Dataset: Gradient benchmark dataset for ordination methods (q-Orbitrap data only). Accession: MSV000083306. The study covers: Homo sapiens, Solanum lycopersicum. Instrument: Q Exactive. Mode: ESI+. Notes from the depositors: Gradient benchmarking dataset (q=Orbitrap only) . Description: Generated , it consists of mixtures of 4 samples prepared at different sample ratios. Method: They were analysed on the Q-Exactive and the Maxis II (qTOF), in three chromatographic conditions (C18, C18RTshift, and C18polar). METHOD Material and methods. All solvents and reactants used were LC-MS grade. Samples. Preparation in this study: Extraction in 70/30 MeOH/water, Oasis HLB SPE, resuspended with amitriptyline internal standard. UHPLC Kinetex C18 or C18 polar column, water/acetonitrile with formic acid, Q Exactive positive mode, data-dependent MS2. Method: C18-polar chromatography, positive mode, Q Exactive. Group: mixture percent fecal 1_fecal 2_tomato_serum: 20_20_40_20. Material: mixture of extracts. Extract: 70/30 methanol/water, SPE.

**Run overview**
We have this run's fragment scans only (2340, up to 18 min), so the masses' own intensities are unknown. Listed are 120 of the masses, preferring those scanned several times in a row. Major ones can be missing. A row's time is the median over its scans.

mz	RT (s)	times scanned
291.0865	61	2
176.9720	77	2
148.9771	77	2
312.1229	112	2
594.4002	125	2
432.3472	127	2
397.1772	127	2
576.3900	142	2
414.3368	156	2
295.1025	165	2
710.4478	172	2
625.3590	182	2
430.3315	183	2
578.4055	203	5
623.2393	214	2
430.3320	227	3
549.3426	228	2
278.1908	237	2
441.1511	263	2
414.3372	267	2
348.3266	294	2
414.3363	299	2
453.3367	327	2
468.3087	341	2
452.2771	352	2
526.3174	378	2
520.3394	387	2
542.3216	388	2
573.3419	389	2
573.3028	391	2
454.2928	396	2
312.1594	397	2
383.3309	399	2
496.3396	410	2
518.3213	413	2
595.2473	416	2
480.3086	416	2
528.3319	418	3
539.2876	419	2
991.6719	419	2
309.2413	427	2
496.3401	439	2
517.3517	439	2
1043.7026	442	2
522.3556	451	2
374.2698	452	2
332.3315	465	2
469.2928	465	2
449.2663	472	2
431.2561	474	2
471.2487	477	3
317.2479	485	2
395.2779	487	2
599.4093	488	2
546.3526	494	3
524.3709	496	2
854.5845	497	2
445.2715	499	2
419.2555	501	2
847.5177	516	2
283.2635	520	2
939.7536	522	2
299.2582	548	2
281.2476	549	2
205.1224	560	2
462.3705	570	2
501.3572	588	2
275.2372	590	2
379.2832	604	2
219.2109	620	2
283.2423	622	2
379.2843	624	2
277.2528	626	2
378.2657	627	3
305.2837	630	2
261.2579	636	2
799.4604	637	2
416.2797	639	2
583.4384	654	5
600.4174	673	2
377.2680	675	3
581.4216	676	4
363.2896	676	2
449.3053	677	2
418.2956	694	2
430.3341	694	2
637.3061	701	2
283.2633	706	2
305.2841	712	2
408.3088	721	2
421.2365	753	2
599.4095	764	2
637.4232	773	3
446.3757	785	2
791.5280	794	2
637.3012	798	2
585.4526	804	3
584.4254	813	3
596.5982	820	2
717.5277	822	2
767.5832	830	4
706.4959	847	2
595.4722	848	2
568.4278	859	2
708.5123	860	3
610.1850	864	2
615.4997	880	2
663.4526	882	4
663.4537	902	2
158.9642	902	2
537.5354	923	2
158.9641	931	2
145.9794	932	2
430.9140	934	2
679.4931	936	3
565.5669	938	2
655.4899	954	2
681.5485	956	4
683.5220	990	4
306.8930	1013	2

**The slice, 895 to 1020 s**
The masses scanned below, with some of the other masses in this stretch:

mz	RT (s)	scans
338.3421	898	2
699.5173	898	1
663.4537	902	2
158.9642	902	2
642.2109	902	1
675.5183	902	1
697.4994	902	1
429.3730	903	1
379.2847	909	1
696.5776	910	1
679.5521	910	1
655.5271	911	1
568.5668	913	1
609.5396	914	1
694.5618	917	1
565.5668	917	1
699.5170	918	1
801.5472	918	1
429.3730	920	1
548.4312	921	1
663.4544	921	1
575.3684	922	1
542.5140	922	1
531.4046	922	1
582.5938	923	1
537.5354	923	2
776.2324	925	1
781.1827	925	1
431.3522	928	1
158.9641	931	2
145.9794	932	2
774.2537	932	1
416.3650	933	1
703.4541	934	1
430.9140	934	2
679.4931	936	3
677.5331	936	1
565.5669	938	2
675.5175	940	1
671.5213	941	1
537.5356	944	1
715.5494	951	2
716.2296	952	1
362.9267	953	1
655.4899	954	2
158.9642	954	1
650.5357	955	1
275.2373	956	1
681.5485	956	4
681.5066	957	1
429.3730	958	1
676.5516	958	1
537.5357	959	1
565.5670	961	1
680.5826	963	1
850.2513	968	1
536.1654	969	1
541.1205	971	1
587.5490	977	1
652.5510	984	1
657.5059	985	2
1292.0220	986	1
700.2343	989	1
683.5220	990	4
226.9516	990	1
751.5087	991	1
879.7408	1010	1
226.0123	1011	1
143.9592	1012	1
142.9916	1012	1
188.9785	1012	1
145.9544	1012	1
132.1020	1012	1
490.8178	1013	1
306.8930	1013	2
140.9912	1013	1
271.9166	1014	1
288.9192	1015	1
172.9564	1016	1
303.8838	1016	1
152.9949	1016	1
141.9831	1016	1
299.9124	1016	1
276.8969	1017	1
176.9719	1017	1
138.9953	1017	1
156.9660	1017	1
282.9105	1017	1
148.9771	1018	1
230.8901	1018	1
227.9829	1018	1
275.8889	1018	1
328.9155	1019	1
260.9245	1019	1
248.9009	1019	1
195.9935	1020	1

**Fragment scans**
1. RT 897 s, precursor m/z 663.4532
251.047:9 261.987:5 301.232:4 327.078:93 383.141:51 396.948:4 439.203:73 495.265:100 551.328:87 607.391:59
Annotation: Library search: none. Ranked ion formulas (unconfirmed): C42H64O4P+, score 0.54. If right, neutral C42H63O4P, [M+H]+. Under C42H64O4P+: fragment formulas: 607.391 C38H56O4P+, 551.328 C34H48O4P+, 495.265 C30H40O4P+, 439.203 C26H32O4P+, 383.141 C22H24O4P+, 327.078 C18H16O4P+, 251.047 C12H12O4P+. Precursor loses C4H8 to 607.391.

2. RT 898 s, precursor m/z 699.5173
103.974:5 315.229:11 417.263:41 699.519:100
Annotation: Tentative composition C41H72NaO7+.
Peaks:
  699.519 precursor
  315.229 C19H32NaO2+

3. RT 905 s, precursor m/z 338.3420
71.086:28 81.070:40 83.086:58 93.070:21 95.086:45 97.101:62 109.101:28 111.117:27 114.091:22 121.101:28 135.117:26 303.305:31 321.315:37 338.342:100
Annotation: C22H44NO+; most likely C22H43NO as [M+H]+. No structure assigned. Likely class: Fatty Acyls.
Peaks:
  338.342 precursor
  321.315 C22H41O+
  303.305 C22H39+
  114.091 C6H12NO+
  111.117 C8H15+
  109.101 C8H13+
  97.101 C7H13+
  95.086 C7H11+
  93.070 C7H9+
  83.086 C6H11+
  81.070 C6H9+
  71.086 C5H11+

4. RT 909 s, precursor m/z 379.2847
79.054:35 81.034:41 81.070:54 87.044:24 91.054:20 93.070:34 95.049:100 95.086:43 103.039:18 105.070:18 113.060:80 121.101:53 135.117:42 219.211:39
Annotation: Tentative composition C23H39O4+.
Peaks:
  219.211 C16H27+
  113.060 C6H9O2+
  105.070 C8H9+
  103.039 C4H7O3+
  95.086 C7H11+
  95.049 C6H7O+
  93.070 C7H9+
  91.054 C7H7+
  87.044 C4H7O2+
  81.070 C6H9+
  81.034 C5H5O+
  79.054 C6H7+

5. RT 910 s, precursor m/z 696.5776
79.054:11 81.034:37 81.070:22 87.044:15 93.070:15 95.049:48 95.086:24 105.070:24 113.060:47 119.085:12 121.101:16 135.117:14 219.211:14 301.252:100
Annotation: Tentative composition C41H78NO7+.
Peaks:
  301.252 C21H33O+
  219.211 C16H27+
  119.085 C9H11+
  113.060 C6H9O2+
  105.070 C8H9+
  95.086 C7H11+
  95.049 C6H7O+
  93.070 C7H9+
  87.044 C4H7O2+
  81.070 C6H9+
  81.034 C5H5O+
  79.054 C6H7+

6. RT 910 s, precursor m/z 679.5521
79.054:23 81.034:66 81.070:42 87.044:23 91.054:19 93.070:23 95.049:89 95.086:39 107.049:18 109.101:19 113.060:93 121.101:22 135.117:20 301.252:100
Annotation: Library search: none. Ranked ion formulas (unconfirmed): C41H75O7+, score 0.66. If right, neutral C41H74O7, [M+H]+. Under C41H75O7+: fragments: 301.252 C21H33O+, 113.060 C6H9O2+, 109.101 C8H13+, 107.049 C7H7O+, 95.086 C7H11+, 95.049 C6H7O+, 93.070 C7H9+, 91.054 C7H7+, 87.044 C4H7O2+, 81.070 C6H9+, 81.034 C5H5O+, 79.054 C6H7+.

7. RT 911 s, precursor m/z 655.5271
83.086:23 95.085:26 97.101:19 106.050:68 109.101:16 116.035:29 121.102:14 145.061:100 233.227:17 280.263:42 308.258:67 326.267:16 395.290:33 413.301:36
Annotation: C37H71N2O7+; most likely C37H70N2O7 as [M+H]+. No structure assigned.
Peaks:
  413.301 C22H41N2O5+
  395.290 C22H39N2O4+
  308.258 C19H34NO2+
  280.263 C18H34NO+
  233.227 C17H29+
  145.061 C5H9N2O3+
  116.035 C4H6NO3+
  109.101 C8H13+
  106.050 C3H8NO3+
  97.101 C7H13+
  95.085 C7H11+
  83.086 C6H11+

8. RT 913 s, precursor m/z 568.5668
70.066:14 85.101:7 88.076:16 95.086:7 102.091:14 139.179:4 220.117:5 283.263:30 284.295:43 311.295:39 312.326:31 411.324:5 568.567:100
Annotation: Ion formula C36H74NO3+; adduct and structure open. Likely class: Fatty Acyls.
Peaks:
  568.567 precursor
  312.326 C20H42NO+
  311.295 C20H39O2+
  284.295 C18H38NO+
  283.263 C18H35O2+
  95.086 C7H11+
  85.101 C6H13+

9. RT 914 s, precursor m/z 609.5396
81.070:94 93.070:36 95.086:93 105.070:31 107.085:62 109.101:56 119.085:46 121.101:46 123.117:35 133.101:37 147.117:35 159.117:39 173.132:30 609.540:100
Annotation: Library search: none. Ranked ion formulas (unconfirmed): C45H69+, score 0.81. Under C45H69+: fragment formulas: 173.132 C13H17+, 159.117 C12H15+, 147.117 C11H15+, 133.101 C10H13+, 123.117 C9H15+, 119.085 C9H11+, 109.101 C8H13+, 107.085 C8H11+, 105.070 C8H9+, 95.086 C7H11+, 93.070 C7H9+, 81.070 C6H9+.

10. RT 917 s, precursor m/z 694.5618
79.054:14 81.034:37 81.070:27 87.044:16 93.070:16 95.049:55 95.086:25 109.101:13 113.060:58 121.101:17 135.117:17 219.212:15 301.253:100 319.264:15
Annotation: Tentative composition C41H76NO7+. Another ion of the same compound would help confirm this.
Peaks:
  319.264 C21H35O2+
  301.253 C21H33O+
  219.212 C16H27+
  113.060 C6H9O2+
  109.101 C8H13+
  95.086 C7H11+
  95.049 C6H7O+
  93.070 C7H9+
  87.044 C4H7O2+
  81.070 C6H9+
  81.034 C5H5O+
  79.054 C6H7+

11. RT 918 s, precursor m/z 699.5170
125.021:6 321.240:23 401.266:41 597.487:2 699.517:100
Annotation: Tentative composition C41H72NaO7+. A better scan would help confirm this.
Peaks:
  699.517 precursor
  401.266 C23H38NaO4+
  321.240 C18H34NaO3+
  125.021 C4H6NaO3+

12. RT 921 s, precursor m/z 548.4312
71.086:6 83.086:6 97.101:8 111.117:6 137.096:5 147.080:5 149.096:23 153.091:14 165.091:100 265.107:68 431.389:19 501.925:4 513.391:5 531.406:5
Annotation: vitamin e succinate, Cc1c(C)c2c(c(C)c1OC(=O)CCC(=O)O)CCC(C)(CCCC(C)CCCC(C)CCCC(C)C)O2 or a close isomer (C33H54O5, [M+NH4]+). Likely class: Prenol lipids.
Peaks:
  531.406 C33H55O5+
  431.389 C29H51O2+
  265.107 C14H17O5+
  165.091 C10H13O2+
  153.091 C9H13O2+
  149.096 C10H13O+
  147.080 C10H11O+
  137.096 C9H13O+
  111.117 C8H15+
  97.101 C7H13+
  83.086 C6H11+
  71.086 C5H11+
Candidates for C33H54O5 [M+NH4]+, with the chance of each:
  vitamin e succinate, Cc1c(C)c2c(c(C)c1OC(=O)CCC(=O)O)CCC(C)(CCCC(C)CCCC(C)CCCC(C)C)O2 (0.36)
  Cc1c(C)c(OC(=O)CCC(=O)O)c(C)c2c1CCC(C)(CCCC(C)CCCC(C)CCCC(C)C)O2 (0.09)
  COC(=O)CC(=O)Oc1c(C)c(C)c2c(c1C)CCC(C)(CCCC(C)CCCC(C)CCCC(C)C)O2 (0.06)
  CC(=O)OCC(=O)Oc1c(C)c(C)c2c(c1C)CCC(C)(CCCC(C)CCCC(C)CCCC(C)C)O2 (0.06)
  C=CC(O)OC(=O)Oc1c(C)c(C)c2c(c1C)CCC(C)(CCCC(C)CCCC(C)CCCC(C)C)O2 (0.03)
  something else (0.40)

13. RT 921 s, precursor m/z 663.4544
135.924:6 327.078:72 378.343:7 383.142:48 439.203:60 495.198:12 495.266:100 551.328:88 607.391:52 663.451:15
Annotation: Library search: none. Ranked ion formulas (unconfirmed): C42H64O4P+, score 0.52. If right, neutral C42H63O4P, [M+H]+. Under C42H64O4P+: fragments: 607.391 C38H56O4P+, 551.328 C34H48O4P+, 495.266 C30H40O4P+, 439.203 C26H32O4P+, 383.142 C22H24O4P+, 327.078 C18H16O4P+. Precursor loses C4H8 to 607.391.

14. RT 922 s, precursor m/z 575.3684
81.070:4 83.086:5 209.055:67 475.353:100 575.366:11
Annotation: Comes out with scan 12, and together they fit one molecule, C33H54O5, as [M+NH4]+ there and [M+2Na-H]+ here. Going by this scan only: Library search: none. Ranked ion formulas (unconfirmed): C28H57NaO8P+, score 0.64; C32H51N2O7+, score 0.26. If right, neutral C28H57O8P, [M+Na]+. Under C28H57NaO8P+: fragments: 475.353 C24H53NaO5P+, 209.055 C5H15NaO5P+, 83.086 C6H11+, 81.070 C6H9+.

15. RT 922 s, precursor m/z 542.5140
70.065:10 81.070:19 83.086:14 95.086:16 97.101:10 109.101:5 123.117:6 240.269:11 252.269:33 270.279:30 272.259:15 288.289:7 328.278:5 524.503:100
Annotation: C33H68NO4+; most likely C33H67NO4 as [M+H]+. No structure assigned. Likely class: Sphingolipids.
Peaks:
  524.503 C33H66NO3+
  272.259 C16H34NO2+
  270.279 C17H36NO+
  252.269 C17H34N+
  240.269 C16H34N+
  123.117 C9H15+
  109.101 C8H13+
  97.101 C7H13+
  95.086 C7H11+
  83.086 C6H11+
  81.070 C6H9+
  70.065 C4H8N+

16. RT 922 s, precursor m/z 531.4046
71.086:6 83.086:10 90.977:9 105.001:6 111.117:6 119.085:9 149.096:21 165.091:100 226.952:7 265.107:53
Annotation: Elutes with scan 12, and the two masses fit one molecule, C33H54O5, as [M+NH4]+ there and [M+H]+ here. Going by this scan only: [M+H]+ of C33H54O5; a weak lead is Cc1c(C)c(OC(=O)CCC(=O)O)c(C)c2c1CCC(C)(CCCC(C)CCCC(C)CCCC(C)C)O2 or something close to it. Likely class: Prenol lipids.
Peaks:
  265.107 C14H17O5+
  165.091 C10H13O2+
  149.096 C10H13O+
  119.085 C9H11+
  111.117 C8H15+
  83.086 C6H11+
  71.086 C5H11+

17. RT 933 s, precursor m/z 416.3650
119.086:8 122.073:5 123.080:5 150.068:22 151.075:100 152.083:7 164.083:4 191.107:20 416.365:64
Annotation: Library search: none. No formula scored well. Fragments with one fitting formula: 151.075 C9H11O2+, 123.080 C8H11O+, 119.086 C9H11+.

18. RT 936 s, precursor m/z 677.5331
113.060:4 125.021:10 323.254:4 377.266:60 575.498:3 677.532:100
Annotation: Tentative composition C39H74NaO7+. Another ion of the same compound would help confirm this.
Peaks:
  677.532 precursor
  377.266 C21H38NaO4+
  125.021 C4H6NaO3+
  113.060 C6H9O2+

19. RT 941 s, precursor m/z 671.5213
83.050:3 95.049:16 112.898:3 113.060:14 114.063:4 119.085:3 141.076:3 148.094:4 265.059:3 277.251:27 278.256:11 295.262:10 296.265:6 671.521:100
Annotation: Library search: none. No formula scored well. Fragments with one fitting formula: 119.085 C9H11+, 113.060 C6H9O2+, 95.049 C6H7O+, 83.050 C5H7O+.

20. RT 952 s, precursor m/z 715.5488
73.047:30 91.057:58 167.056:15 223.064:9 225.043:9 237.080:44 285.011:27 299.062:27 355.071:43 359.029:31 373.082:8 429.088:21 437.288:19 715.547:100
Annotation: Reads as siloxane background ion.

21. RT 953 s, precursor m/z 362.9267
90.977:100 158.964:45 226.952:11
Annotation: Reads as salt cluster ion.

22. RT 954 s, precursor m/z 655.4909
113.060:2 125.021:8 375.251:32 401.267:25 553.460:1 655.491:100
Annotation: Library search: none. Ranked ion formulas (unconfirmed): C39H68NaO6+, score 0.27. Fragments with one fitting formula: 113.060 C6H9O2+.

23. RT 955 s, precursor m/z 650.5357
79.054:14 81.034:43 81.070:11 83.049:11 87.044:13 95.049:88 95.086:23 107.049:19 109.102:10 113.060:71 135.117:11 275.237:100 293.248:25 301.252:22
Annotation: Level 4: C39H68O6 | [M+NH4]+.
Peaks:
  293.248 C19H33O2+
  275.237 C19H31O+
  113.060 C6H9O2+
  109.102 C8H13+
  107.049 C7H7O+
  95.086 C7H11+
  95.049 C6H7O+
  87.044 C4H7O2+
  83.049 C5H7O+
  81.070 C6H9+
  81.034 C5H5O+
  79.054 C6H7+

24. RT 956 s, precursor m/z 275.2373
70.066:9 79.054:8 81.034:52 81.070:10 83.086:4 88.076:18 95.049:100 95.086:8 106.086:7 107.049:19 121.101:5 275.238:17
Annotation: Ion formula C19H31O+; adduct and structure open.
Peaks:
  275.238 precursor
  107.049 C7H7O+
  95.086 C7H11+
  95.049 C6H7O+
  83.086 C6H11+
  81.070 C6H9+
  81.034 C5H5O+
  79.054 C6H7+

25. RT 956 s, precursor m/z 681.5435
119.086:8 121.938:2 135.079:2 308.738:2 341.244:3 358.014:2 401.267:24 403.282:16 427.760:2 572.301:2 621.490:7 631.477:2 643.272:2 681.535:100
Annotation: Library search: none. No formula scored well. Fragments with one fitting formula: 119.086 C9H11+.

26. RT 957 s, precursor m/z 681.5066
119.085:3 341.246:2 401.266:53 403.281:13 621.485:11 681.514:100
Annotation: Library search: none. Ranked ion formulas (unconfirmed): C41H70NaO6+, score 0.25. Precursor loses C2H4O2 to 621.485. Fragments with one fitting formula: 119.085 C9H11+.

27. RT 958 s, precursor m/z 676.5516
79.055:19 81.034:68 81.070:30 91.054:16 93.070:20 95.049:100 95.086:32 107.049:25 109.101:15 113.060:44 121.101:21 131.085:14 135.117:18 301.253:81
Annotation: Level 4: C41H70O6 | [M+NH4]+.
Peaks:
  301.253 C21H33O+
  131.085 C10H11+
  113.060 C6H9O2+
  109.101 C8H13+
  107.049 C7H7O+
  95.086 C7H11+
  95.049 C6H7O+
  93.070 C7H9+
  91.054 C7H7+
  81.070 C6H9+
  81.034 C5H5O+
  79.055 C6H7+

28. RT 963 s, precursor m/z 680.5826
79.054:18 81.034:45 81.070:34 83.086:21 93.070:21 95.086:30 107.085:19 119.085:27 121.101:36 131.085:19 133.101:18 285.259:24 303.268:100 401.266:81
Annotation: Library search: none. No formula scored well. Fragments with one fitting formula: 133.101 C10H13+, 131.085 C10H11+, 119.085 C9H11+, 107.085 C8H11+, 95.086 C7H11+, 93.070 C7H9+, 83.086 C6H11+, 81.070 C6H9+, 81.034 C5H5O+, 79.054 C6H7+.

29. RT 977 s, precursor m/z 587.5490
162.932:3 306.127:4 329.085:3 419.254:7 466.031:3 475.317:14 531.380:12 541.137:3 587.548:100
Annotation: Tentative composition C36H72N2NaO2+. Another ion of the same compound would help confirm this.

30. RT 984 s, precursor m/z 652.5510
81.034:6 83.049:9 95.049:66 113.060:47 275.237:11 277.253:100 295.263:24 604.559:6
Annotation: Tentative composition C39H74NO6+.
Peaks:
  295.263 C19H35O2+
  277.253 C19H33O+
  275.237 C19H31O+
  113.060 C6H9O2+
  95.049 C6H7O+
  83.049 C5H7O+
  81.034 C5H5O+

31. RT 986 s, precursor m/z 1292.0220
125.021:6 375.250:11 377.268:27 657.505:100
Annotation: Tentative composition C78H140NaO12+. Another ion of the same compound would help confirm this. Some main peaks are unassigned, so the spectrum may be mixed.

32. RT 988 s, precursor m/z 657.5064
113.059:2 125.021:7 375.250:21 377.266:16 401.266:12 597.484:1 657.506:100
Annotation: C39H70NaO6+; most likely C39H70O6 as [M+Na]+. No structure assigned. Likely class: Glycerolipids.
Peaks:
  657.506 precursor
  597.484 C37H66NaO4+
  401.266 C23H38NaO4+
  377.266 C21H38NaO4+
  375.250 C21H36NaO4+
  125.021 C4H6NaO3+
  113.059 C6H9O2+

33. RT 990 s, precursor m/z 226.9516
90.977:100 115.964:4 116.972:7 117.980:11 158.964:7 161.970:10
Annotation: Reads as salt cluster ion.

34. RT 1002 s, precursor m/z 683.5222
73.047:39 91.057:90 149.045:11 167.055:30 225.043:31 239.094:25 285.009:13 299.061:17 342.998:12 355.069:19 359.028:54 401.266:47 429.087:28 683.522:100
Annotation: Reads as siloxane background ion.

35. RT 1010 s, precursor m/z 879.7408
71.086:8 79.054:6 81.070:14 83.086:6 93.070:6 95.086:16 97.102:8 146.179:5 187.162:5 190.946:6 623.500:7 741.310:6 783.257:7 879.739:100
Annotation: Tentative composition C55H100NaO6+. The call may need more than this one scan.
Peaks:
  879.739 precursor
  623.500 C39H68NaO4+
  97.102 C7H13+
  95.086 C7H11+
  93.070 C7H9+
  83.086 C6H11+
  81.070 C6H9+
  79.054 C6H7+
  71.086 C5H11+

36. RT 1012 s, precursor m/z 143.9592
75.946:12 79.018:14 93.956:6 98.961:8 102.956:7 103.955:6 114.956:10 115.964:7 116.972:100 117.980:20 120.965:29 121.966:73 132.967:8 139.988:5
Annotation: Reads as inorganic or metal-containing ion.

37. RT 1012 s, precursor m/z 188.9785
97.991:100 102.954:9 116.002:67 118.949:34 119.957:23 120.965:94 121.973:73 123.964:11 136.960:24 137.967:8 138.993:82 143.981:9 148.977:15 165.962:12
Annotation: Reads as inorganic or metal-containing ion.

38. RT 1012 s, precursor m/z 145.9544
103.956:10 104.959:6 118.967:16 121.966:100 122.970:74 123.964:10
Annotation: Reads as inorganic or metal-containing ion.

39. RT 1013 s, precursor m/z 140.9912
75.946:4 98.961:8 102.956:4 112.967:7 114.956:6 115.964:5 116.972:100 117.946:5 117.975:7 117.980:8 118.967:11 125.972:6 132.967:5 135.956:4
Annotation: Reads as inorganic or metal-containing ion.

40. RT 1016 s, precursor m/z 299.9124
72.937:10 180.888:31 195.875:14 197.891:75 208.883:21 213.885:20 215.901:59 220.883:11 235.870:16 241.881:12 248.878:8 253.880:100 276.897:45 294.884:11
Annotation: Reads as inorganic or metal-containing ion.

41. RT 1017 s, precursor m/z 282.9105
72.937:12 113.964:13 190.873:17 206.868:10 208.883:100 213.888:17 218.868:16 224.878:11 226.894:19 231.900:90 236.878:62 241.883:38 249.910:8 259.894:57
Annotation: Reads as inorganic or metal-containing ion.

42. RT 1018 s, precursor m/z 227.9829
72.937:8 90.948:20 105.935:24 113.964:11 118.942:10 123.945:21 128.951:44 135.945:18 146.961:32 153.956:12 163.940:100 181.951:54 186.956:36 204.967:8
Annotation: Reads as inorganic or metal-containing ion.

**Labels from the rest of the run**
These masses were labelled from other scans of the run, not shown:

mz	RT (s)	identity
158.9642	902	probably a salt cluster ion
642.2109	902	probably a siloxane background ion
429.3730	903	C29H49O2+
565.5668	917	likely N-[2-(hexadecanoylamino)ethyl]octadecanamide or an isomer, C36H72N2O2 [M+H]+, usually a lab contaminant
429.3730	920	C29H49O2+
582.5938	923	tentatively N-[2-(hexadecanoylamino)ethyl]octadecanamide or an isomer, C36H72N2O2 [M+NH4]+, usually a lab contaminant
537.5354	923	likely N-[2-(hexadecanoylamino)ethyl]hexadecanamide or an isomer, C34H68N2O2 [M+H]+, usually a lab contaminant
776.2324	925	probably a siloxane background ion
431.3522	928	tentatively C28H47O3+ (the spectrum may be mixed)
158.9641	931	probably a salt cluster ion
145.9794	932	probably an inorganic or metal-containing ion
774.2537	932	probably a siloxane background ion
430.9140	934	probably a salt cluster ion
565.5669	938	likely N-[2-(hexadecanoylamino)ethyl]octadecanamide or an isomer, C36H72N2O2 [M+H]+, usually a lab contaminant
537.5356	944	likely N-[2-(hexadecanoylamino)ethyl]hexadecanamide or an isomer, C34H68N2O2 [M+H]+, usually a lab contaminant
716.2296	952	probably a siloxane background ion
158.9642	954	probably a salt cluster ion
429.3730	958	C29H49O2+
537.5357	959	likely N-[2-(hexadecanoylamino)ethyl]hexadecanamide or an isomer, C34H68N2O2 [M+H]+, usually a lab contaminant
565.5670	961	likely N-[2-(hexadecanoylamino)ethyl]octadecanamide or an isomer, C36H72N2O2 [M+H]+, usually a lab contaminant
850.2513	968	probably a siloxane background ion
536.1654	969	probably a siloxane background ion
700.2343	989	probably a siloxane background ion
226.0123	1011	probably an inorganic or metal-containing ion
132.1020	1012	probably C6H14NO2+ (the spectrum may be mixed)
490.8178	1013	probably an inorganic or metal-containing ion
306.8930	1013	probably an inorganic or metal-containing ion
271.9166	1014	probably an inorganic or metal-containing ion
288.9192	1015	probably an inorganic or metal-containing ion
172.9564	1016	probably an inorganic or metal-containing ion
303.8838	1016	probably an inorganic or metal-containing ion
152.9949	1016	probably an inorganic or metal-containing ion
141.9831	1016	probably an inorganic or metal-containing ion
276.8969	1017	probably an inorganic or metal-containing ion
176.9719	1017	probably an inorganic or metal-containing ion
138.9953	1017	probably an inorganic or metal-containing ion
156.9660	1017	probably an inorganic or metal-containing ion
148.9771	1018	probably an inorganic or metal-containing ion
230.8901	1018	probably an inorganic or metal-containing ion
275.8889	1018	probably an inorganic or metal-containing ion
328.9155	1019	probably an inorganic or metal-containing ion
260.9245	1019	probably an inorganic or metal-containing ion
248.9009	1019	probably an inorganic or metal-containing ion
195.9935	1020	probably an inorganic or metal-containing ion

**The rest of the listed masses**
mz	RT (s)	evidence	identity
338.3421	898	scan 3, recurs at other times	probably C22H43NO [M+H]+ (perhaps background, or a peak's tail)
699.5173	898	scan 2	tentatively C41H72NaO7+
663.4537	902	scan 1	unknown
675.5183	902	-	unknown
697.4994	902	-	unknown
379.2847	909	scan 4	tentatively C23H39O4+
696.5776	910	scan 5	tentatively C41H78NO7+
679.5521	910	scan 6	unknown
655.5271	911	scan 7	probably C37H70N2O7 [M+H]+
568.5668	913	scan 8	C36H74NO3+
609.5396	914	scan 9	unknown
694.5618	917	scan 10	tentatively C41H76NO7+
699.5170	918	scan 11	tentatively C41H72NaO7+
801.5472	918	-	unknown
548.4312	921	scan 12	vitamin e succinate or an isomer, C33H54O5 [M+NH4]+
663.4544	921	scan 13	unknown
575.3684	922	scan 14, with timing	probably [M+2Na-H]+ of the molecule that gives 548.4312 (vitamin e succinate or an isomer)
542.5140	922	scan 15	probably C33H67NO4 [M+H]+
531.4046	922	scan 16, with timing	tentatively Cc1c(C)c(OC(=O)CCC(=O)O)c(C)c2c1CCC(C)(CCCC(C)CCCC(C)CCCC(C)C)O2 or an isomer, C33H54O5 [M+H]+, though it may just be [M+H]+ of the molecule that gives 548.4312 (vitamin e succinate or an isomer)
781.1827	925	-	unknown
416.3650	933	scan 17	unknown
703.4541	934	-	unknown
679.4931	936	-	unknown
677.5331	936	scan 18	tentatively C39H74NaO7+
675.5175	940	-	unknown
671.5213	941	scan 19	unknown
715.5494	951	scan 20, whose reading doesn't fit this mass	unknown
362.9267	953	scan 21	probably a salt cluster ion
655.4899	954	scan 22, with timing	probably [M+Na]+ of the molecule that gives 650.5357 (C39H68O6)
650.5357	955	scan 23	probably C39H68O6 [M+NH4]+
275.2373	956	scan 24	C19H31O+
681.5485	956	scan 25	unknown
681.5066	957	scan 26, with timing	probably [M+Na]+ of the molecule that gives 676.5516 (C41H70O6)
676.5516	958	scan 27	probably C41H70O6 [M+NH4]+
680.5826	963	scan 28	unknown
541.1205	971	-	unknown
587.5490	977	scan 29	tentatively C36H72N2NaO2+
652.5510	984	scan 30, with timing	probably [M+NH4]+ of the molecule that gives 657.5059 (C39H70O6)
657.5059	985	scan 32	probably C39H70O6 [M+Na]+
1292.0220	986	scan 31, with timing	probably [2M+Na]+ of the molecule that gives 657.5059 (C39H70O6)
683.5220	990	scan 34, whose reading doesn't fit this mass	unknown
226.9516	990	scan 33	probably a salt cluster ion
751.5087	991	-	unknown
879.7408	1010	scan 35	tentatively C55H100NaO6+
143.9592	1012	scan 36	probably an inorganic or metal-containing ion
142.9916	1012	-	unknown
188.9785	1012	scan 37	probably an inorganic or metal-containing ion
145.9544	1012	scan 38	probably an inorganic or metal-containing ion
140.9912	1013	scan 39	probably an inorganic or metal-containing ion
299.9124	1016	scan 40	probably an inorganic or metal-containing ion
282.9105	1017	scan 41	probably an inorganic or metal-containing ion
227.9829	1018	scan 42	probably an inorganic or metal-containing ion

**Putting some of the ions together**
- At 921 s, 2 masses probably come from one molecule, vitamin e succinate or an isomer (C33H54O5): 548.4312 [M+NH4]+ and 575.3684 [M+2Na-H]+.
- At 955 s, 2 masses probably come from one molecule, C39H68O6: 650.5357 [M+NH4]+ and 655.4899 [M+Na]+.
- At 958 s, 2 masses probably come from one molecule, C41H70O6: 676.5516 [M+NH4]+ and 681.5066 [M+Na]+.
- At 985 s, 3 masses probably come from one molecule, C39H70O6: 657.5059 [M+Na]+, 652.5510 [M+NH4]+ and 1292.0220 [2M+Na]+.